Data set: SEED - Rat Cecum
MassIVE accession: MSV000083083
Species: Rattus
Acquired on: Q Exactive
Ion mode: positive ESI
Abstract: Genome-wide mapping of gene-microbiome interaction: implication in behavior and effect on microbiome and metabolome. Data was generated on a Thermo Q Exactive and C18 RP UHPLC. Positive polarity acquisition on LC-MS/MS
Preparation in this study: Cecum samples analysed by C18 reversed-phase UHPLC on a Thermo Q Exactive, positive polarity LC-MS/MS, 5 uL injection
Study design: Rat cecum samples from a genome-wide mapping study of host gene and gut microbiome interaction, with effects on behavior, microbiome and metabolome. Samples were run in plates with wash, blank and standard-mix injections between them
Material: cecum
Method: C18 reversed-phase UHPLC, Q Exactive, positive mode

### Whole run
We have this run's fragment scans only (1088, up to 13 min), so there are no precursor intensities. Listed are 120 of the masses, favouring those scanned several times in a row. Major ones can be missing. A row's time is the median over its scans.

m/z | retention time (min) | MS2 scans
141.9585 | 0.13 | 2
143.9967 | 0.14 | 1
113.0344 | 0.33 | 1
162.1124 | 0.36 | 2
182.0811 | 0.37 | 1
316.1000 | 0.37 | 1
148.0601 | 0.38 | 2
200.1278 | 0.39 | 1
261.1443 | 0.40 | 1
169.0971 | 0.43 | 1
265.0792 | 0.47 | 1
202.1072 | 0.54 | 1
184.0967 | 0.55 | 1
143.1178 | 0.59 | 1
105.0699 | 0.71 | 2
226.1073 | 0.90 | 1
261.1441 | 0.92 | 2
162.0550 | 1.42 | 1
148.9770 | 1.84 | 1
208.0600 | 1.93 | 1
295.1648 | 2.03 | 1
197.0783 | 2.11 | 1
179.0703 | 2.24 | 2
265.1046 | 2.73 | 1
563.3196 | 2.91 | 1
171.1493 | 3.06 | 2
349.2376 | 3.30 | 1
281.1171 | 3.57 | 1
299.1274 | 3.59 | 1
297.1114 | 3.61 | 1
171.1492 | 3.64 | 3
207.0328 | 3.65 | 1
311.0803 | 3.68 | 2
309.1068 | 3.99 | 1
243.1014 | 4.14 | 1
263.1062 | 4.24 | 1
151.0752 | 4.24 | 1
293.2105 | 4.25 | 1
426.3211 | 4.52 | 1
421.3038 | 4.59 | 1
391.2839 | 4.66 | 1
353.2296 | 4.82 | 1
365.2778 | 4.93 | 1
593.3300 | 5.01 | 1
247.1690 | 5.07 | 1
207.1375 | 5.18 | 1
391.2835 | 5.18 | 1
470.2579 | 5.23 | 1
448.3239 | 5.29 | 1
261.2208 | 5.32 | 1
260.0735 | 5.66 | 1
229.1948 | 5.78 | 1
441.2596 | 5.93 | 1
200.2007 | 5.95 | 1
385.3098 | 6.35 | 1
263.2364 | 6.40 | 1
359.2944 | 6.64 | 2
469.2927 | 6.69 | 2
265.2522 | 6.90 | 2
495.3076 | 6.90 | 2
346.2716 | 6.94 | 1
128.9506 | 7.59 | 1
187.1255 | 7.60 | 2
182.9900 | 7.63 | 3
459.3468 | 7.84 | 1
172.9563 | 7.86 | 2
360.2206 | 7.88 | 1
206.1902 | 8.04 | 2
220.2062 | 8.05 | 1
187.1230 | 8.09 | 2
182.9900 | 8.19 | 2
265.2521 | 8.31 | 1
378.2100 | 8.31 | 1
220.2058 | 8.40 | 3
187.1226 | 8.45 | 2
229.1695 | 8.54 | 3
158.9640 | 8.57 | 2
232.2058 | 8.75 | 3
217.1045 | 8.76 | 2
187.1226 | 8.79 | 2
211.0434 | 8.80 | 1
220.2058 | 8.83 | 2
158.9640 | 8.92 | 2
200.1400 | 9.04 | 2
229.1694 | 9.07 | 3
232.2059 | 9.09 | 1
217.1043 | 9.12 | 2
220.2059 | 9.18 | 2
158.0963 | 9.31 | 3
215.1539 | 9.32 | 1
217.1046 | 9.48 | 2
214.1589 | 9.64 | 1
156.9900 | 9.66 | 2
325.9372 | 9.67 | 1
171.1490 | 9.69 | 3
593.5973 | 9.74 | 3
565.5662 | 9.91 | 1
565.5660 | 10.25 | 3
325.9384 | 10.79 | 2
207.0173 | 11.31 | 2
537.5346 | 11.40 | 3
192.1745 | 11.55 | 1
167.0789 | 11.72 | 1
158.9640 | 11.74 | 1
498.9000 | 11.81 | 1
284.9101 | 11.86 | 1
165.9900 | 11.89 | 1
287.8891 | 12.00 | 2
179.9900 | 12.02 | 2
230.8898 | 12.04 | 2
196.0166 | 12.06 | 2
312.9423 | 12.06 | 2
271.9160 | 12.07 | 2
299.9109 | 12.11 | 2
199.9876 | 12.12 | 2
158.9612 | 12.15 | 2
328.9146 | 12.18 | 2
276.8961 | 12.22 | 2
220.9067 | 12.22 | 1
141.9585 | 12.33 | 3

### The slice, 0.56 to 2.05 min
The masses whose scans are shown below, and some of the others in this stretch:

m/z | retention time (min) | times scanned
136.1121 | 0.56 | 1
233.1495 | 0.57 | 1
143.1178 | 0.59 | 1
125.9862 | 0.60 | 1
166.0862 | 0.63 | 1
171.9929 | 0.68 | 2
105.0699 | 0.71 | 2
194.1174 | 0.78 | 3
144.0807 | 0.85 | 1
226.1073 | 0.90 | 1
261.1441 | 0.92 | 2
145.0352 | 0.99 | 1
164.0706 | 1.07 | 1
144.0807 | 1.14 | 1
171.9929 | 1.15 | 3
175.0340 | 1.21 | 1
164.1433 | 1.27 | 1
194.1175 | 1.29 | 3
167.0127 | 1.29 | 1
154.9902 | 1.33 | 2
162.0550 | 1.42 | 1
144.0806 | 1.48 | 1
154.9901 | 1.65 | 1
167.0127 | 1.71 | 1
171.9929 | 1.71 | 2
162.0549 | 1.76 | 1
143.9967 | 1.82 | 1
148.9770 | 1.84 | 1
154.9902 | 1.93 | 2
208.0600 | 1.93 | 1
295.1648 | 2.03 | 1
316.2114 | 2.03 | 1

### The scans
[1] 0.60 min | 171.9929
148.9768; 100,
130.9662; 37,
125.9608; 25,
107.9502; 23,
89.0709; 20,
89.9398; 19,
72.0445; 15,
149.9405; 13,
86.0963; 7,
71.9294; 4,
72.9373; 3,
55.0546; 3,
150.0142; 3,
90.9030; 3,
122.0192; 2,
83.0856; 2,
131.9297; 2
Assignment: Likely inorganic or metal-containing ion.

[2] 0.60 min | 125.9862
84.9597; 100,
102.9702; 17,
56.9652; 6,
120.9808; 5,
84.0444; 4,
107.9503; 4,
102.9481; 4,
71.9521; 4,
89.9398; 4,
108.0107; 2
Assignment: Likely calcium adduct ion: CaC3H4NO2+.

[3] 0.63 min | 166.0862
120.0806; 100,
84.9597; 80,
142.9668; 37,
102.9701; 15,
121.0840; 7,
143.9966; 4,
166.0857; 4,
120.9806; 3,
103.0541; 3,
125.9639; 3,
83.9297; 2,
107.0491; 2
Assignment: Likely Phenylalanine, NC(Cc1ccccc1)C(=O)O (C9H11NO2, [M+H]+). Much of the strong signal is not assigned to this ion.

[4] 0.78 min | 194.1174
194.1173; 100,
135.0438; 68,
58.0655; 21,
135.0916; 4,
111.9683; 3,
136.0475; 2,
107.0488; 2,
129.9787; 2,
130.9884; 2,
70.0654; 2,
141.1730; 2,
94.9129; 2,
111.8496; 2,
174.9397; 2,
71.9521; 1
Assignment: Tentatively (4-carboxyphenyl)methyl-trimethylazanium, C[N+](C)(C)Cc1ccc(C(=O)O)cc1 (C11H16NO2, [M]+).
Assigned peaks:
58.0655 = C3H8N+
135.0438 = C8H7O2+ (loss of C3H9N)
194.1173 = precursor
Structure candidates for C11H16NO2 [M]+, most likely first:
0.57 (4-carboxyphenyl)methyl-trimethylazanium, C[N+](C)(C)Cc1ccc(C(=O)O)cc1
0.06 (3-carboxyphenyl)methyl-trimethylazanium, C[N+](C)(C)Cc1cccc(C(=O)O)c1
0.37 other

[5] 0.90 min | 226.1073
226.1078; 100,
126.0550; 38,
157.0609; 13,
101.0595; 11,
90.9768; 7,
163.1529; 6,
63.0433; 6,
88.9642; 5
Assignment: Best ion formula, uncertain: C11H16NO4+.
Assigned peaks:
63.0433 = C2H7O2+
101.0595 = C5H9O2+
126.0550 = C6H8NO2+
226.1078 = precursor
Structure candidates for C11H15NO4 [M+H]+, most likely first:
0.35 5-(3-hydroxy-2-methyl-4-oxo-1-pyridinyl)pentanoic acid, Cc1c(O)c(=O)ccn1CCCCC(=O)O
0.65 other

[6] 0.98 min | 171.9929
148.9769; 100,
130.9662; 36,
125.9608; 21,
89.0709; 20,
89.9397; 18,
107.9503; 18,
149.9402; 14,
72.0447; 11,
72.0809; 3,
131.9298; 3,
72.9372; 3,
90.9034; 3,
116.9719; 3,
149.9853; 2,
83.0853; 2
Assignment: Likely inorganic or metal-containing ion.

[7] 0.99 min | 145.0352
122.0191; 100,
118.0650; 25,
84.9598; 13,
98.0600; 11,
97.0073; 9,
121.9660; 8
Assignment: Unassigned.

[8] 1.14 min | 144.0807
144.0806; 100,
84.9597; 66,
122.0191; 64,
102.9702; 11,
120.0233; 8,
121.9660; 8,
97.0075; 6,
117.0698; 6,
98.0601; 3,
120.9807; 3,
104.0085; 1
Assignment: Likely inorganic or metal-containing ion. A better scan would help confirm this.

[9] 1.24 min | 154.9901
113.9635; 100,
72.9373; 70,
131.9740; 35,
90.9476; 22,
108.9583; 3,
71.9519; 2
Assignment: Likely inorganic or metal-containing ion.

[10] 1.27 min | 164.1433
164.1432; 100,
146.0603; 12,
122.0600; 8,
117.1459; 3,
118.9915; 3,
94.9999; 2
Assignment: Best ion formula, uncertain: C11H18N+.

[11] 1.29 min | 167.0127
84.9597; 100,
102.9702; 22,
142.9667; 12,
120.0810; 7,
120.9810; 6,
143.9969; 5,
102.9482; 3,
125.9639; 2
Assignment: Likely calcium adduct ion: CaC5H7N2O2+.

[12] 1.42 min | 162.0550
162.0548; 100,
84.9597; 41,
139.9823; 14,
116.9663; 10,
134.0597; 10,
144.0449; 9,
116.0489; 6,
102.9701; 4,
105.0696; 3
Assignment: Best ion formula, uncertain: C9H8NO2+.

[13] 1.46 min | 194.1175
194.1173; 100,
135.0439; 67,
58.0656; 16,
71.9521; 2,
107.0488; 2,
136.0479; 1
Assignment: Tentatively (4-carboxyphenyl)methyl-trimethylazanium, C[N+](C)(C)Cc1ccc(C(=O)O)cc1 (C11H16NO2, [M]+).
Assigned peaks:
58.0656 = C3H8N+
135.0439 = C8H7O2+ (loss of C3H9N)
194.1173 = precursor
Structure candidates for C11H16NO2 [M]+, most likely first:
0.58 (4-carboxyphenyl)methyl-trimethylazanium, C[N+](C)(C)Cc1ccc(C(=O)O)cc1
0.06 (3-carboxyphenyl)methyl-trimethylazanium, C[N+](C)(C)Cc1cccc(C(=O)O)c1
0.36 other

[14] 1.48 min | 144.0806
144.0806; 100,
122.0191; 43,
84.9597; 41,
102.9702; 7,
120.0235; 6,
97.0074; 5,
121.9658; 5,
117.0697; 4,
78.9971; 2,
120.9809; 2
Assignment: Likely inorganic or metal-containing ion. A better scan would help confirm this.

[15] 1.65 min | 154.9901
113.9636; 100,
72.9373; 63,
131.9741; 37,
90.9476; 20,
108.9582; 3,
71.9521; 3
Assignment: Likely inorganic or metal-containing ion.

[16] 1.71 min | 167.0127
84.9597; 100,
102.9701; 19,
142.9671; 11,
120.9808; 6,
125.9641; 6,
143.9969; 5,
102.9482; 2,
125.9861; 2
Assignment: Likely inorganic or metal-containing ion.

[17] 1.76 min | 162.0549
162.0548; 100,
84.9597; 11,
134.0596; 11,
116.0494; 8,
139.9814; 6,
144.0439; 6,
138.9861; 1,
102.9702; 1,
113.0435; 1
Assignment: Best ion formula, uncertain: C9H8NO2+.
Assigned peaks:
116.0494 = C8H6N+ (loss of CH2O2)
134.0596 = C8H8NO+ (loss of CO)
144.0439 = C9H6NO+ (loss of H2O)
162.0548 = precursor
Structure candidates for C9H7NO2 [M+H]+, most likely first:
0.06 quinoline-2,6-diol, Oc1ccc2nc(O)ccc2c1
0.04 Quinoline-4,8-diol, Oc1ccnc2c(O)cccc12
0.04 2,8-Quinolinediol, O=c1ccc2cccc(O)c2[nH]1
0.04 2,4-Quinolinediol, Oc1cc(O)c2ccccc2n1
0.82 other

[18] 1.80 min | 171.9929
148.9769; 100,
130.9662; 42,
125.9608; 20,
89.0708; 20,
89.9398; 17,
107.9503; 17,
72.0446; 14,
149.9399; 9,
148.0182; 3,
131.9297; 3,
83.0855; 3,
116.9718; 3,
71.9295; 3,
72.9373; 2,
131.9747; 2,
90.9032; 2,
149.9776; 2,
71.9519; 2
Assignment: Likely inorganic or metal-containing ion.

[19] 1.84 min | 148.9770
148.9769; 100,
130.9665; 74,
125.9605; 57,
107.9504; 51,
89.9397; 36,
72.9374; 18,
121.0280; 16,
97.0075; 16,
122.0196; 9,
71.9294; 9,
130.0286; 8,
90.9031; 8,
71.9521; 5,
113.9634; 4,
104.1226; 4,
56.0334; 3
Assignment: Likely inorganic or metal-containing ion.

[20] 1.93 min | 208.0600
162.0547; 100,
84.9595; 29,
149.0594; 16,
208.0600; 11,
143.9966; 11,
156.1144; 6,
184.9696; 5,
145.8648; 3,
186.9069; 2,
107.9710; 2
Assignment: Ion C10H10NO4+, likely [M+H]+ of C10H9NO4; structure open.
Assigned peaks:
149.0594 = C9H9O2+ (loss of CHNO2)
162.0547 = C9H8NO2+ (loss of CH2O2)
208.0600 = precursor

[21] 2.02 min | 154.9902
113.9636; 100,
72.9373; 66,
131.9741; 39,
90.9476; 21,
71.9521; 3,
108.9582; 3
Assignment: Likely inorganic or metal-containing ion.

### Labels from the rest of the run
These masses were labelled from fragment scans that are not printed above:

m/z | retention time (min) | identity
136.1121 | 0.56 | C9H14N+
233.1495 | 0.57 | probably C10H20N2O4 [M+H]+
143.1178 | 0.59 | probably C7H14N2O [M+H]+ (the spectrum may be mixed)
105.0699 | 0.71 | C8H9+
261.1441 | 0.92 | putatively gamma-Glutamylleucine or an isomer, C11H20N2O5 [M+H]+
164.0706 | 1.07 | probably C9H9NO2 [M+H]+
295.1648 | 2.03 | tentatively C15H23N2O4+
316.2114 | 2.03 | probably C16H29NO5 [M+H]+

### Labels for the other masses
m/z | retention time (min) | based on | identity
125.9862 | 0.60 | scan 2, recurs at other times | probably a calcium adduct ion (perhaps background, or a peak's tail)
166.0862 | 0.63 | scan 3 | likely Phenylalanine, C9H11NO2 [M+H]+ (the spectrum may be mixed)
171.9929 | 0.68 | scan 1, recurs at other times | probably an inorganic or metal-containing ion (perhaps background, or a peak's tail)
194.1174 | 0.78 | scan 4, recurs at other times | tentatively (4-carboxyphenyl)methyl-trimethylazanium, C11H16NO2 [M]+, usually a lab contaminant (perhaps background, or a peak's tail)
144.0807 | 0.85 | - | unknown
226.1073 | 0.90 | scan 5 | tentatively C11H16NO4+
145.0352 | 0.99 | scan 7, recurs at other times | unknown (perhaps background, or a peak's tail)
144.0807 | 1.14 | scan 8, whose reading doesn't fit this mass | unknown
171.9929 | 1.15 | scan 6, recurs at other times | probably an inorganic or metal-containing ion (perhaps background, or a peak's tail)
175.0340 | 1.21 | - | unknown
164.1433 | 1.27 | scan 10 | tentatively C11H18N+
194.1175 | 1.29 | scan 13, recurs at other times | tentatively (4-carboxyphenyl)methyl-trimethylazanium, C11H16NO2 [M]+, usually a lab contaminant (perhaps background, or a peak's tail)
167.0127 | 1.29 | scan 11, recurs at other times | probably a calcium adduct ion (perhaps background, or a peak's tail)
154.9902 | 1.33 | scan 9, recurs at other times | probably an inorganic or metal-containing ion (perhaps background, or a peak's tail)
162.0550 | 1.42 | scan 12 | tentatively C9H8NO2+
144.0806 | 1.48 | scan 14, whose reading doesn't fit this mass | unknown
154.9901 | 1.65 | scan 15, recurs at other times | probably an inorganic or metal-containing ion (perhaps background, or a peak's tail)
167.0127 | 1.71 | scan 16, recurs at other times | probably an inorganic or metal-containing ion (perhaps background, or a peak's tail)
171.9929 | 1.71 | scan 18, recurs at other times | probably an inorganic or metal-containing ion (perhaps background, or a peak's tail)
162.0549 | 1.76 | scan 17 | tentatively C9H8NO2+
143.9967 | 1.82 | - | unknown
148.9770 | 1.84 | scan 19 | probably an inorganic or metal-containing ion
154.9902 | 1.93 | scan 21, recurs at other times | probably an inorganic or metal-containing ion (perhaps background, or a peak's tail)
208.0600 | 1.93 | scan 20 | probably C10H9NO4 [M+H]+